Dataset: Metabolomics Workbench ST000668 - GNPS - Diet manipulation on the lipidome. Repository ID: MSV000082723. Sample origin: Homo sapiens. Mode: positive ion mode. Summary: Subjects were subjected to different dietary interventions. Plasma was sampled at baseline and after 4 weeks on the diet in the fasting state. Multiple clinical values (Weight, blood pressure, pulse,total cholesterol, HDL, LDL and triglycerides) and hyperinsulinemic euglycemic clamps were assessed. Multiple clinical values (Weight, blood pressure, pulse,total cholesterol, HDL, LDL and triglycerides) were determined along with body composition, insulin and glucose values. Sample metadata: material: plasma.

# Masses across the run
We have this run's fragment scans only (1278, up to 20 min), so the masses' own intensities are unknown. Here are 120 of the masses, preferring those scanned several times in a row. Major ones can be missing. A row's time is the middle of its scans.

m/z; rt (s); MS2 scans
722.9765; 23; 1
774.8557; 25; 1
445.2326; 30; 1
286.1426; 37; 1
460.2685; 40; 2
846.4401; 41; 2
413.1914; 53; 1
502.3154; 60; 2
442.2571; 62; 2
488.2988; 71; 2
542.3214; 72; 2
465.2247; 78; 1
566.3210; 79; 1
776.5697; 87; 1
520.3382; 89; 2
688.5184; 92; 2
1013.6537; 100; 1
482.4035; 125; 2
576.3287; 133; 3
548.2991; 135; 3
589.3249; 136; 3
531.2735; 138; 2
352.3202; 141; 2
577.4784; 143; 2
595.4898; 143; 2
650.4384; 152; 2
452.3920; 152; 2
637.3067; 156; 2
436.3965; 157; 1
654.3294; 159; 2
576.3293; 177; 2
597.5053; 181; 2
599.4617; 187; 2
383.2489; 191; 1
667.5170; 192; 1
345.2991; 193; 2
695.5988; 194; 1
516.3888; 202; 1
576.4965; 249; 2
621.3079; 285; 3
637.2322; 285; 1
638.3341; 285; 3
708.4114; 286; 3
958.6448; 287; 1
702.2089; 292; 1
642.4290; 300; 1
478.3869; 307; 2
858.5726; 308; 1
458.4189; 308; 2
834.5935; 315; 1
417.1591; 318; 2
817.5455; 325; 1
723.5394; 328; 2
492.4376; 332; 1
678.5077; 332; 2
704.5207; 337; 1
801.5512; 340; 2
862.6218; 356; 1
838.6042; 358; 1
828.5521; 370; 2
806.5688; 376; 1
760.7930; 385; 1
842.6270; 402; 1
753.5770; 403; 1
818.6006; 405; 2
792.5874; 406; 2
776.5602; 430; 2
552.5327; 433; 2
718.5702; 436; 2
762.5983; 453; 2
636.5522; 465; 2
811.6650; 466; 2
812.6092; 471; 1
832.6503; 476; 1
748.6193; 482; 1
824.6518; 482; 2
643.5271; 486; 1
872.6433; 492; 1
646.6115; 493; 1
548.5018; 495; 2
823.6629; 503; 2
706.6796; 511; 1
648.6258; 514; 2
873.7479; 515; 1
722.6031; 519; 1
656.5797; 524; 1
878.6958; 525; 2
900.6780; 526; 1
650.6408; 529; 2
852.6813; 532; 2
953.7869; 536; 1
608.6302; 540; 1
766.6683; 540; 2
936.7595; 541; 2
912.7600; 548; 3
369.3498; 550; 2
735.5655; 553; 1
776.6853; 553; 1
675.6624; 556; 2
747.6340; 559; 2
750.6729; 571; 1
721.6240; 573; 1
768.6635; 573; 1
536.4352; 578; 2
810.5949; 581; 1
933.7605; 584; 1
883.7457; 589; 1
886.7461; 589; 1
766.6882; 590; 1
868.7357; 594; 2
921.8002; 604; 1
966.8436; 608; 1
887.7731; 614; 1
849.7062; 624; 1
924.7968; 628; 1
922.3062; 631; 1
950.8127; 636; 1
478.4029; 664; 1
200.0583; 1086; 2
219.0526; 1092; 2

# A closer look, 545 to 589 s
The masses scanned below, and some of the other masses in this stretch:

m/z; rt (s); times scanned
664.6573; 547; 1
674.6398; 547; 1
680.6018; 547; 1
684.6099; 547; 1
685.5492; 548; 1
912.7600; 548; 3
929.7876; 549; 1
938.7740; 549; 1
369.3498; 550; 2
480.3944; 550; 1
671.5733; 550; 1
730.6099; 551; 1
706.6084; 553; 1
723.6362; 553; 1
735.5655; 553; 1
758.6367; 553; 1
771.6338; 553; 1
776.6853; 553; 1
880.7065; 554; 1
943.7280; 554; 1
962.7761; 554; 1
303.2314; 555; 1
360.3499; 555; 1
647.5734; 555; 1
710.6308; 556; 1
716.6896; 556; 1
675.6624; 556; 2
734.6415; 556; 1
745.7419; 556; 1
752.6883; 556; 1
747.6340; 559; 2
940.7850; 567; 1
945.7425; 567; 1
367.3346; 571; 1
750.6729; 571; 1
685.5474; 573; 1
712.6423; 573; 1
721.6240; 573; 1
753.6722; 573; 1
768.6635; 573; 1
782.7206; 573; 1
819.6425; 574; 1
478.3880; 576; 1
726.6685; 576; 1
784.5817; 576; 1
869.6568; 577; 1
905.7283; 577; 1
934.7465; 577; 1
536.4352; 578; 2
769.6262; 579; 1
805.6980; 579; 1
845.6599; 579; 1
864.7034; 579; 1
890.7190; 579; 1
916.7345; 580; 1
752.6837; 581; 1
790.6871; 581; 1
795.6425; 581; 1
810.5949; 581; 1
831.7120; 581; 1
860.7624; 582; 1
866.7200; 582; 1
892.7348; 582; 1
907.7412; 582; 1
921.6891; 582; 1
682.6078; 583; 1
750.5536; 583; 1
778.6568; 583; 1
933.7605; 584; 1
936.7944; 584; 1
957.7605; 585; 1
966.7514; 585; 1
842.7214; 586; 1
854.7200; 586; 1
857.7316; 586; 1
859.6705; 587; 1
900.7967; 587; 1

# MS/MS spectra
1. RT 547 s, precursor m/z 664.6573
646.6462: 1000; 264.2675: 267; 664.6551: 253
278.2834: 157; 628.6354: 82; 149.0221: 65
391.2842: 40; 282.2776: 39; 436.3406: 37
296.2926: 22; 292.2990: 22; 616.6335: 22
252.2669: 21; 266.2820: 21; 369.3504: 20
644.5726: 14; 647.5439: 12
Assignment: The ion is C43H86NO3+. Likely class: Sphingolipids.
Peaks: 264.2675 = C18H34N+ | 278.2834 = C19H36N+ | 628.6354 = C43H82NO+ (loss of 2 H2O) | 646.6462 = C43H84NO2+ (loss of H2O) | 664.6551 = C43H86NO3+ precursor

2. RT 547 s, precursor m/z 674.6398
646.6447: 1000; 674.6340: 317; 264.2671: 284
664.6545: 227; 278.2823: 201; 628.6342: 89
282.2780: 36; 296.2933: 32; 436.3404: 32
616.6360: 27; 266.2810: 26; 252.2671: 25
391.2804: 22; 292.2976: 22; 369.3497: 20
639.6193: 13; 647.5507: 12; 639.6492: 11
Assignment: Probably Cer 42:0;O2, C42H85NO3, as [M+Na]+. A better scan would help confirm this.
Peaks: 628.6342 = C41H83NNaO+ (loss of CH2O2) | 646.6447 = C41H85NNaO2+ (loss of CO) | 674.6340 = C42H85NNaO3+ precursor

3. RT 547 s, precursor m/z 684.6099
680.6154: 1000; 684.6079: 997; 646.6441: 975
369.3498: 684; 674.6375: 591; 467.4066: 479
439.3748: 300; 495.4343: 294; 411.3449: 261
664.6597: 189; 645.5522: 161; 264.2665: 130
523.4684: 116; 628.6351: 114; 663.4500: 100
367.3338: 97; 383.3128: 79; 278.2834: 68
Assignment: Lipid: TG 38:0 (C41H78O6, [M+NH4]+).
Peaks: 264.2665 = C18H34N+ | 278.2834 = C19H36N+ | 367.3338 = C27H43+ | 369.3498 = C27H45+ | 383.3128 = C23H43O4+ | 411.3449 = C25H47O4+ | 439.3748 = C27H51O4+ | 467.4066 = C29H55O4+ | 523.4684 = C33H63O4+ | 684.6079 = C41H82NO6+ precursor

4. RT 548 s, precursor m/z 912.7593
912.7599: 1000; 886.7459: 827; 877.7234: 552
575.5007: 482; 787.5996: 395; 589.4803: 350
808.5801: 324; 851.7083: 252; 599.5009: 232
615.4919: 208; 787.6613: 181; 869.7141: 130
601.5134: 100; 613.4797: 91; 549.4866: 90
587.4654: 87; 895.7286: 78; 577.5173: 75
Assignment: Ion formula probably C57H102NO7+. A better scan would help confirm this.
Peaks: 549.4866 = C35H65O4+ | 575.5007 = C37H67O4+ | 577.5173 = C37H69O4+ | 587.4654 = C37H63O5+ | 589.4803 = C37H65O5+ | 599.5009 = C39H67O4+ | 601.5134 = C39H69O4+ | 613.4797 = C39H65O5+ | 787.6613 = C49H89NO6+• | 851.7083 = C55H95O6+ (loss of C2H7NO) | 877.7234 = C57H97O6+ (loss of H2O + NH3) | 886.7459 = C55H100NO7+ (loss of C2H2) | 912.7599 = C57H102NO7+ precursor

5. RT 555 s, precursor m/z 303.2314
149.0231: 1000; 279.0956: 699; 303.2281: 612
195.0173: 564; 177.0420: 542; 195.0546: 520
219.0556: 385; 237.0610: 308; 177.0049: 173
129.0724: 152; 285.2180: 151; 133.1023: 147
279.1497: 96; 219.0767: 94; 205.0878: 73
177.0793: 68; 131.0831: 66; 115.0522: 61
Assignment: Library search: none. No confident formula.

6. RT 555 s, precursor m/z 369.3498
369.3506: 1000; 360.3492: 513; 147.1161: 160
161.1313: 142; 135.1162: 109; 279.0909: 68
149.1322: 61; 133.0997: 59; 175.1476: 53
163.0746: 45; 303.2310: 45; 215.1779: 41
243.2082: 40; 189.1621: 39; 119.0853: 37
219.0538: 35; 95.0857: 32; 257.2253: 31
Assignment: The ion is C27H45+. May be an in-source fragment.
Peaks: 95.0857 = C7H11+ | 119.0853 = C9H11+ | 133.0997 = C10H13+ | 135.1162 = C10H15+ | 147.1161 = C11H15+ | 149.1322 = C11H17+ | 161.1313 = C12H17+ | 175.1476 = C13H19+ | 189.1621 = C14H21+ | 215.1779 = C16H23+ | 257.2253 = C19H29+ | 369.3506 = C27H45+ precursor

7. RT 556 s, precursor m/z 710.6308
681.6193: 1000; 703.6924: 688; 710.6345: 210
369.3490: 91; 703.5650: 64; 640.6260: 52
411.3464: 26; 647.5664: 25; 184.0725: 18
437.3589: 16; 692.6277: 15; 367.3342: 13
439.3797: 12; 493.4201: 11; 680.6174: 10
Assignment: Ion formula probably C43H84NO6+. A better scan would help confirm this. Much of the strong signal is not assigned to this ion.

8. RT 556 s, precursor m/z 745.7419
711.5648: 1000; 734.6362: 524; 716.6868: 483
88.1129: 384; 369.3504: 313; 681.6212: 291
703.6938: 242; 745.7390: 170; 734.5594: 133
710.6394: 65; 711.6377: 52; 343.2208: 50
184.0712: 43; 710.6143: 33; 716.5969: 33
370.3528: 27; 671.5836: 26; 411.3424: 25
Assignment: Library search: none. No confident formula. Losses from the precursor: C3H6 to 703.6938. By mass alone: 88.1129 C5H14N+.

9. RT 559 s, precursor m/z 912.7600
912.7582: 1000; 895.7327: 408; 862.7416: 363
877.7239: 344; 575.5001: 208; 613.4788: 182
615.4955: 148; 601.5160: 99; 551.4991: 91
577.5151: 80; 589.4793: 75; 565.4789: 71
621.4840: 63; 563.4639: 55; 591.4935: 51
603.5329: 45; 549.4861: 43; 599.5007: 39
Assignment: Ion formula probably C57H102NO7+. Likely class: Glycerolipids.
Peaks: 549.4861 = C35H65O4+ | 551.4991 = C35H67O4+ | 563.4639 = C35H63O5+ | 565.4789 = C35H65O5+ | 575.5001 = C37H67O4+ | 577.5151 = C37H69O4+ | 589.4793 = C37H65O5+ | 591.4935 = C37H67O5+ | 599.5007 = C39H67O4+ | 601.5160 = C39H69O4+ | 603.5329 = C39H71O4+ | 613.4788 = C39H65O5+ | 615.4955 = C39H67O5+ | 862.7416 = C53H100NO7+ (loss of C4H2) | 877.7239 = C57H97O6+ (loss of H2O + NH3) | 895.7327 = C57H99O7+ (loss of NH3) | 912.7582 = C57H102NO7+ precursor

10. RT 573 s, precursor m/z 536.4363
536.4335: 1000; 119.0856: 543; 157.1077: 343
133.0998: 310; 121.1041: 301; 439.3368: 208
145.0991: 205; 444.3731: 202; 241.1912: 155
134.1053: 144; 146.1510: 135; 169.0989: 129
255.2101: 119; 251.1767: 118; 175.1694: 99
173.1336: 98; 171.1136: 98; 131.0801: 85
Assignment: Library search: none. No confident formula. By mass alone: 131.0801 C5H11N2O2+, 119.0856 C9H11+.

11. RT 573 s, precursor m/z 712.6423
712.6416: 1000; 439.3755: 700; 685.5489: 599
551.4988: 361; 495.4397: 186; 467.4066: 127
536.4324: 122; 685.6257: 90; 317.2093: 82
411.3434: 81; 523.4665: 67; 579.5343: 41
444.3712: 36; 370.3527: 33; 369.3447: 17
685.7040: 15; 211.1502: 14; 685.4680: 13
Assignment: triacylglycerol; TG 40:0; C43H82O6; [M+NH4]+.
Peaks: 317.2093 = C20H29O3+ | 411.3434 = C25H47O4+ | 439.3755 = C27H51O4+ | 467.4066 = C29H55O4+ | 495.4397 = C31H59O4+ | 551.4988 = C35H67O4+ | 579.5343 = C37H71O4+ | 712.6416 = C43H86NO6+ precursor

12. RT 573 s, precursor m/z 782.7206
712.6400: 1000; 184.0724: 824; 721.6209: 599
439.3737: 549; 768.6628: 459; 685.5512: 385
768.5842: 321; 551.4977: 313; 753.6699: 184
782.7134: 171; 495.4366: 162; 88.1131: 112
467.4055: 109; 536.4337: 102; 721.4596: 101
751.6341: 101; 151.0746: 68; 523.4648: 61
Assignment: Level 4: C48H96NO6+.
Peaks: 151.0746 = C9H11O2+ | 467.4055 = C29H55O4+ | 495.4366 = C31H59O4+ | 712.6400 = C43H86NO6+ (loss of C5H10) | 782.7134 = C48H96NO6+ precursor

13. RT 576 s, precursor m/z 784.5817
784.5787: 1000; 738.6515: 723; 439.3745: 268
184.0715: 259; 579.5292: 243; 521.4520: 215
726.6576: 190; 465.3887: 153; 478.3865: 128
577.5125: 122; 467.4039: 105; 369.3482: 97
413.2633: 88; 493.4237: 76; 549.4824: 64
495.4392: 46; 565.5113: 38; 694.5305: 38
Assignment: Ion formula probably C44H83NO8P+. Likely class: Glycerophospholipids.
Peaks: 184.0715 = C5H15NO4P+ | 369.3482 = C27H45+ | 413.2633 = C19H42O7P+ | 439.3745 = C27H51O4+ | 478.3865 = C29H52NO4+ | 493.4237 = C31H57O4+ | 495.4392 = C31H59O4+ | 521.4520 = C33H61O4+ | 549.4824 = C35H65O4+ | 579.5292 = C37H71O4+ | 694.5305 = C44H73NO3P+ | 784.5787 = C44H83NO8P+ precursor

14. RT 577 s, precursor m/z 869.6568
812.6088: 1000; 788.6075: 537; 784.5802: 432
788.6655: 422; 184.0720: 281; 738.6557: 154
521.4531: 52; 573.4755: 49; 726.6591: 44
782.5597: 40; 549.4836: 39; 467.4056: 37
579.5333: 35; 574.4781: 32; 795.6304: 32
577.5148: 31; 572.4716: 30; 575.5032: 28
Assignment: Ion formula probably C55H90NaO6+. Another ion of the same compound would help confirm this.

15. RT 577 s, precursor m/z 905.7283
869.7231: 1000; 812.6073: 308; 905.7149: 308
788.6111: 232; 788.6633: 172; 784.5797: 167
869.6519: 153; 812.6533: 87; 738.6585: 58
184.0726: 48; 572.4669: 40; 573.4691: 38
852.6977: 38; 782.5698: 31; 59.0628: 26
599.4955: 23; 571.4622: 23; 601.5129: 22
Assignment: Ion formula probably C57H97N2O6+. Another ion of the same compound would help confirm this. Much of the strong signal is not assigned to this ion.

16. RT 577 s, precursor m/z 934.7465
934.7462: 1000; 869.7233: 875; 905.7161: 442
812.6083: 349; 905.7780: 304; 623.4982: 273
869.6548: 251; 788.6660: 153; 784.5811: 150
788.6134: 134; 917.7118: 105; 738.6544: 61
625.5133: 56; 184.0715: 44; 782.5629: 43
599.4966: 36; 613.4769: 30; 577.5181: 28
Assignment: Ion formula probably C59H100NO7+. Another ion of the same compound would help confirm this.
Peaks: 623.4982 = C41H67O4+ | 625.5133 = C41H69O4+ | 788.6134 = C51H82NO5+ | 788.6660 = C56H86NO+ | 869.7233 = C55H97O7+ (loss of C4H3N) | 905.7161 = C58H97O7+ (loss of CH3N) | 934.7462 = C59H100NO7+ precursor

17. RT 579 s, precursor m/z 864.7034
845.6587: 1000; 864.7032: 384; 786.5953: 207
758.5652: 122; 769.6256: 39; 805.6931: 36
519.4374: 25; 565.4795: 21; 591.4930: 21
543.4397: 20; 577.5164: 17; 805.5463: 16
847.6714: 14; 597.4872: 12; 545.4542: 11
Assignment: Ion formula probably C55H94NO6+. Much of the strong signal is not assigned to this ion.

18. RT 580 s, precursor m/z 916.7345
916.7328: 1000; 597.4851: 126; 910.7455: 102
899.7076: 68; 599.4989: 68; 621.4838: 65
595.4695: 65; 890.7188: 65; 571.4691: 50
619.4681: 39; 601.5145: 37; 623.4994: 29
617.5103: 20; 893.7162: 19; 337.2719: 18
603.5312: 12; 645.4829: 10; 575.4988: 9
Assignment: The ion is C59H98NO6+.
Peaks: 337.2719 = C21H37O3+ | 571.4691 = C37H63O4+ | 575.4988 = C37H67O4+ | 595.4695 = C39H63O4+ | 597.4851 = C39H65O4+ | 599.4989 = C39H67O4+ | 601.5145 = C39H69O4+ | 603.5312 = C39H71O4+ | 617.5103 = C39H69O5+ | 619.4681 = C41H63O4+ | 621.4838 = C41H65O4+ | 623.4994 = C41H67O4+ | 645.4829 = C43H65O4+ | 890.7188 = C57H96NO6+ (loss of C2H2) | 899.7076 = C59H95O6+ (loss of NH3) | 916.7328 = C59H98NO6+ precursor

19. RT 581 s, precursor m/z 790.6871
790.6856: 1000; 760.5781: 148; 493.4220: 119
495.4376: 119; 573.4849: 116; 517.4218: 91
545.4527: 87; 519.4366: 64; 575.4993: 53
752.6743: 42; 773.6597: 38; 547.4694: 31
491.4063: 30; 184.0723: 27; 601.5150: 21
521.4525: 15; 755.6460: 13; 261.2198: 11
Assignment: The ion is C49H92NO6+. Likely class: Glycerolipids.
Peaks: 261.2198 = C18H29O+ | 491.4063 = C31H55O4+ | 493.4220 = C31H57O4+ | 495.4376 = C31H59O4+ | 517.4218 = C33H57O4+ | 519.4366 = C33H59O4+ | 521.4525 = C33H61O4+ | 545.4527 = C35H61O4+ | 547.4694 = C35H63O4+ | 573.4849 = C37H65O4+ | 575.4993 = C37H67O4+ | 601.5150 = C39H69O4+ | 752.6743 = C46H90NO6+ (loss of C3H2) | 773.6597 = C49H89O6+ (loss of NH3) | 790.6856 = C49H92NO6+ precursor

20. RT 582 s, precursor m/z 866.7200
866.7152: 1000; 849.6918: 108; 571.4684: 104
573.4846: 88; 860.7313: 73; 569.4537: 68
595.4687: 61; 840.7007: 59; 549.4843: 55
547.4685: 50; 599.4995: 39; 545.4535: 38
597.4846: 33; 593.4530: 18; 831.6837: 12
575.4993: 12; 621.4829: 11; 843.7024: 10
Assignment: The ion is C55H96NO6+.
Peaks: 545.4535 = C35H61O4+ | 547.4685 = C35H63O4+ | 549.4843 = C35H65O4+ | 569.4537 = C37H61O4+ | 571.4684 = C37H63O4+ | 573.4846 = C37H65O4+ | 575.4993 = C37H67O4+ | 593.4530 = C39H61O4+ | 595.4687 = C39H63O4+ | 597.4846 = C39H65O4+ | 599.4995 = C39H67O4+ | 621.4829 = C41H65O4+ | 831.6837 = C55H91O5+ (loss of H2O + NH3) | 840.7007 = C53H94NO6+ (loss of C2H2) | 849.6918 = C55H93O6+ (loss of NH3) | 866.7152 = C55H96NO6+ precursor

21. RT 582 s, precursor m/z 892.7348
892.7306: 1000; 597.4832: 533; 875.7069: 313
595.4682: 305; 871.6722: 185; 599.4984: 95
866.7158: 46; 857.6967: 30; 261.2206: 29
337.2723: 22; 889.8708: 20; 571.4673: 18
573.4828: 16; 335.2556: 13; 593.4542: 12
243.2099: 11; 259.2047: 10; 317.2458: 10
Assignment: Level 3: TG 54:8 | C57H94O6 | [M+NH4]+.
Peaks: 261.2206 = C18H29O+ | 337.2723 = C21H37O3+ | 595.4682 = C39H63O4+ | 597.4832 = C39H65O4+ | 599.4984 = C39H67O4+ | 857.6967 = C57H93O5+ (loss of H2O + NH3) | 866.7158 = C55H96NO6+ (loss of C2H2) | 875.7069 = C57H95O6+ (loss of NH3) | 892.7306 = C57H98NO6+ precursor

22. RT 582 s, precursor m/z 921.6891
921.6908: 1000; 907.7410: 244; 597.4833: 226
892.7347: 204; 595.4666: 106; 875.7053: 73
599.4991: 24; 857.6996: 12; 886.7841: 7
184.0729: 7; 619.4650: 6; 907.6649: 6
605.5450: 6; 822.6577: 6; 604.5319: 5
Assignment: The ion is C59H94NaO6+. Another ion of the same compound would help confirm this.

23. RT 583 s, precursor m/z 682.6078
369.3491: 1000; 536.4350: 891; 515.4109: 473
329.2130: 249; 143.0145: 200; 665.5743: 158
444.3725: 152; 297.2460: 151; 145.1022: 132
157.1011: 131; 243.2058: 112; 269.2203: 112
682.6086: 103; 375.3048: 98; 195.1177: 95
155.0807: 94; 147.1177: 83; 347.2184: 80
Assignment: A weak lead: CE 18:2;O, C45H76O3, [M+NH4]+. Much of the strong signal is not assigned to this ion.

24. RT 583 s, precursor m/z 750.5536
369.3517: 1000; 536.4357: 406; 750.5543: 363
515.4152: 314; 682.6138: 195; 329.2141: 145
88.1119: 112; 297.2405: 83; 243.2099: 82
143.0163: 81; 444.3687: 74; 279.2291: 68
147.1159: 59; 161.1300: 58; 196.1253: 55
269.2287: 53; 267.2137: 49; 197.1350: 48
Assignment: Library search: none. No confident formula. By mass alone: 147.1159 C11H15+, 88.1119 C5H14N+.

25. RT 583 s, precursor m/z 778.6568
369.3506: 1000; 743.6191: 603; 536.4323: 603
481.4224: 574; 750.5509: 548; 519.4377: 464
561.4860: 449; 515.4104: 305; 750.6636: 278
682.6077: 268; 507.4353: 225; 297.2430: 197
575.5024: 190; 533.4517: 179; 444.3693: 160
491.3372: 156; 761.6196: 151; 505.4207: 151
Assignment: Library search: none. No confident formula. Losses from the precursor: CO to 750.6636, H2O + NH3 to 743.6191.

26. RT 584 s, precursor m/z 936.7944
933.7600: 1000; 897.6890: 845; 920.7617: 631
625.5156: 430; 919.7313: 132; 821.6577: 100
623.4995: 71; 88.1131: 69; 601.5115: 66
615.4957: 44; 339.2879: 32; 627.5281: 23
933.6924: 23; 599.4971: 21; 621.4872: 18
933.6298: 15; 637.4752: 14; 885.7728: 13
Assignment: Ion formula probably C60H106NO6+.

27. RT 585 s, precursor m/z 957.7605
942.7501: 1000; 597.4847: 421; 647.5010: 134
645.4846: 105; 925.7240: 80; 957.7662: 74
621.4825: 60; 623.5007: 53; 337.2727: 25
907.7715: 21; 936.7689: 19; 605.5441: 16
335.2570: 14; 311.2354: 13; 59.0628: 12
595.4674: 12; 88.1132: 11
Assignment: Ion formula probably C61H101N2O6+. Another ion of the same compound would help confirm this.

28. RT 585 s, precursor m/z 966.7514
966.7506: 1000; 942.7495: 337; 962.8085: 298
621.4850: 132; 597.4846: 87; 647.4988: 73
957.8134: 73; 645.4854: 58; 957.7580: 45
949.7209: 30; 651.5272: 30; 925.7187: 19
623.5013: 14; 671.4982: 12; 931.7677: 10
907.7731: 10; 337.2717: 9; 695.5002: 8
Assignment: Ion formula probably C63H100NO6+.

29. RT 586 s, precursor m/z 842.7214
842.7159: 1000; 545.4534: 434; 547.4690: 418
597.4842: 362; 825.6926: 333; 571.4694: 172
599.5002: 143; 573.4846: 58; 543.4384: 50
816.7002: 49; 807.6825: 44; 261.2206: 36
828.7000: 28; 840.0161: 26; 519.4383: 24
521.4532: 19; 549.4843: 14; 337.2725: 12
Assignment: Level 3: TG 50:5 | C53H92O6 | [M+NH4]+.
Peaks: 261.2206 = C18H29O+ | 519.4383 = C33H59O4+ | 521.4532 = C33H61O4+ | 543.4384 = C35H59O4+ | 545.4534 = C35H61O4+ | 547.4690 = C35H63O4+ | 571.4694 = C37H63O4+ | 573.4846 = C37H65O4+ | 597.4842 = C39H65O4+ | 599.5002 = C39H67O4+ | 807.6825 = C53H91O5+ (loss of H2O + NH3) | 816.7002 = C51H94NO6+ (loss of C2H2) | 825.6926 = C53H93O6+ (loss of NH3) | 828.7000 = C52H94NO6+ (loss of CH2) | 842.7159 = C53H96NO6+ precursor

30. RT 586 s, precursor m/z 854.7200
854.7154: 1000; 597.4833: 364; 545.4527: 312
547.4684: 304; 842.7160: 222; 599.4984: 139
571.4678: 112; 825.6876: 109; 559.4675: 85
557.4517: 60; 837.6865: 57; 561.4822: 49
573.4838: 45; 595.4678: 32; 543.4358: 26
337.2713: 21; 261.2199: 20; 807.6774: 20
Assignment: The ion is C54H96NO6+. Likely class: Glycerolipids.
Peaks: 261.2199 = C18H29O+ | 337.2713 = C21H37O3+ | 543.4358 = C35H59O4+ | 545.4527 = C35H61O4+ | 547.4684 = C35H63O4+ | 557.4517 = C36H61O4+ | 559.4675 = C36H63O4+ | 561.4822 = C36H65O4+ | 571.4678 = C37H63O4+ | 573.4838 = C37H65O4+ | 595.4678 = C39H63O4+ | 597.4833 = C39H65O4+ | 599.4984 = C39H67O4+ | 854.7154 = C54H96NO6+ precursor

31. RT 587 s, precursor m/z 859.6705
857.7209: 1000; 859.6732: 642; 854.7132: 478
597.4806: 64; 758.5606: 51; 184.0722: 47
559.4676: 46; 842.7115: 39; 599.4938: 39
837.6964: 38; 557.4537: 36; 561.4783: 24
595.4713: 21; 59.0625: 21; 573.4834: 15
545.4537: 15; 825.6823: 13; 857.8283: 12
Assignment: The ion is C54H92NaO6+. Another ion of the same compound would help confirm this. Much of the strong signal is not assigned to this ion.

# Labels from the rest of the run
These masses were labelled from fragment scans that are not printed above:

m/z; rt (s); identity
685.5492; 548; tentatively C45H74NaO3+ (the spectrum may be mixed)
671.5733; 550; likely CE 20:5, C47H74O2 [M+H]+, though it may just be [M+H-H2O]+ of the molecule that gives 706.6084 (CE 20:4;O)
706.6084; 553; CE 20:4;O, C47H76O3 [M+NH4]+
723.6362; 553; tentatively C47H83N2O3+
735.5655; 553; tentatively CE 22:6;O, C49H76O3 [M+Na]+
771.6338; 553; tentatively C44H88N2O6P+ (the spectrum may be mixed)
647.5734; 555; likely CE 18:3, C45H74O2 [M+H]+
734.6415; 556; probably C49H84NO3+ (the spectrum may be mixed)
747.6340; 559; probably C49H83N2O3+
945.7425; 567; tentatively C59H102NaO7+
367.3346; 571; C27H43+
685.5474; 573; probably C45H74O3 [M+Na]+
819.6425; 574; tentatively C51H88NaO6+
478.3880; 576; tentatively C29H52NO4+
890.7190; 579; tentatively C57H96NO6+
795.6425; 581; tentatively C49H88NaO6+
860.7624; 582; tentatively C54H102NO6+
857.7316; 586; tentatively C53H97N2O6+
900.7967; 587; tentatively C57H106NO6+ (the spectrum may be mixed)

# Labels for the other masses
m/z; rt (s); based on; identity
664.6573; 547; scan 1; C43H86NO3+
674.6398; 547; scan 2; likely Cer 42:0;O2, C42H85NO3 [M+Na]+
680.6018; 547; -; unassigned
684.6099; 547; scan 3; TG 38:0, C41H78O6 [M+NH4]+
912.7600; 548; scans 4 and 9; tentatively C57H102NO7+
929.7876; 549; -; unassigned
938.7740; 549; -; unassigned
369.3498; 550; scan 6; C27H45+
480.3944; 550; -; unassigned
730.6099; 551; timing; probably [M+NH4]+ of the molecule that gives 735.5655 (tentatively CE 22:6;O)
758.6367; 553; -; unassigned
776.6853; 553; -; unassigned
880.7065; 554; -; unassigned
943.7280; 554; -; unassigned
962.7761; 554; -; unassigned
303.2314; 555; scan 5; unassigned
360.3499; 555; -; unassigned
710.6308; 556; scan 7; tentatively C43H84NO6+ (the spectrum may be mixed)
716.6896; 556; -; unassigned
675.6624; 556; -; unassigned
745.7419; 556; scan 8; unassigned
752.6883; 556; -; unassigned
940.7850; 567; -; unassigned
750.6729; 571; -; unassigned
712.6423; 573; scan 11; TG 40:0, C43H82O6 [M+NH4]+
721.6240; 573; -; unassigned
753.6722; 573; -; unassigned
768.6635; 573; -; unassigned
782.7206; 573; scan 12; C48H96NO6+
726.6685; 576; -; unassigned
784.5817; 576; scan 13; tentatively C44H83NO8P+
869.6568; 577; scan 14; tentatively C55H90NaO6+
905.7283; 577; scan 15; tentatively C57H97N2O6+ (the spectrum may be mixed)
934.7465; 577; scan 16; tentatively C59H100NO7+
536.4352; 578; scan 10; unassigned
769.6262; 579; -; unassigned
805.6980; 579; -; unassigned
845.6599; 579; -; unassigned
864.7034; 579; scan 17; tentatively C55H94NO6+ (the spectrum may be mixed)
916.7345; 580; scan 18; C59H98NO6+
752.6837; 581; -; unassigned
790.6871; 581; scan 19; C49H92NO6+
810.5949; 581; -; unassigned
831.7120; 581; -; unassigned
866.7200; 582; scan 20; C55H96NO6+
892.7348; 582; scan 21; TG 54:8, C57H94O6 [M+NH4]+
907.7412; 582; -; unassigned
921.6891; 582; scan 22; probably C59H94NaO6+
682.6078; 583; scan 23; tentatively CE 18:2;O, C45H76O3 [M+NH4]+ (the spectrum may be mixed)
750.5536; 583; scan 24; unassigned
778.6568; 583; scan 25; unassigned
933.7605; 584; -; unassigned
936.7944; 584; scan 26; tentatively C60H106NO6+
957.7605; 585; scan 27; tentatively C61H101N2O6+
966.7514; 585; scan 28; tentatively C63H100NO6+
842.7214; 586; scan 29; TG 50:5, C53H92O6 [M+NH4]+
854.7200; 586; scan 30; C54H96NO6+
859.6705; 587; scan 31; probably C54H92NaO6+ (the spectrum may be mixed)

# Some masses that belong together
- At 553 s, 2 masses probably come from one molecule, tentatively CE 22:6;O (C49H76O3): 735.5655 [M+Na]+ and 730.6099 [M+NH4]+.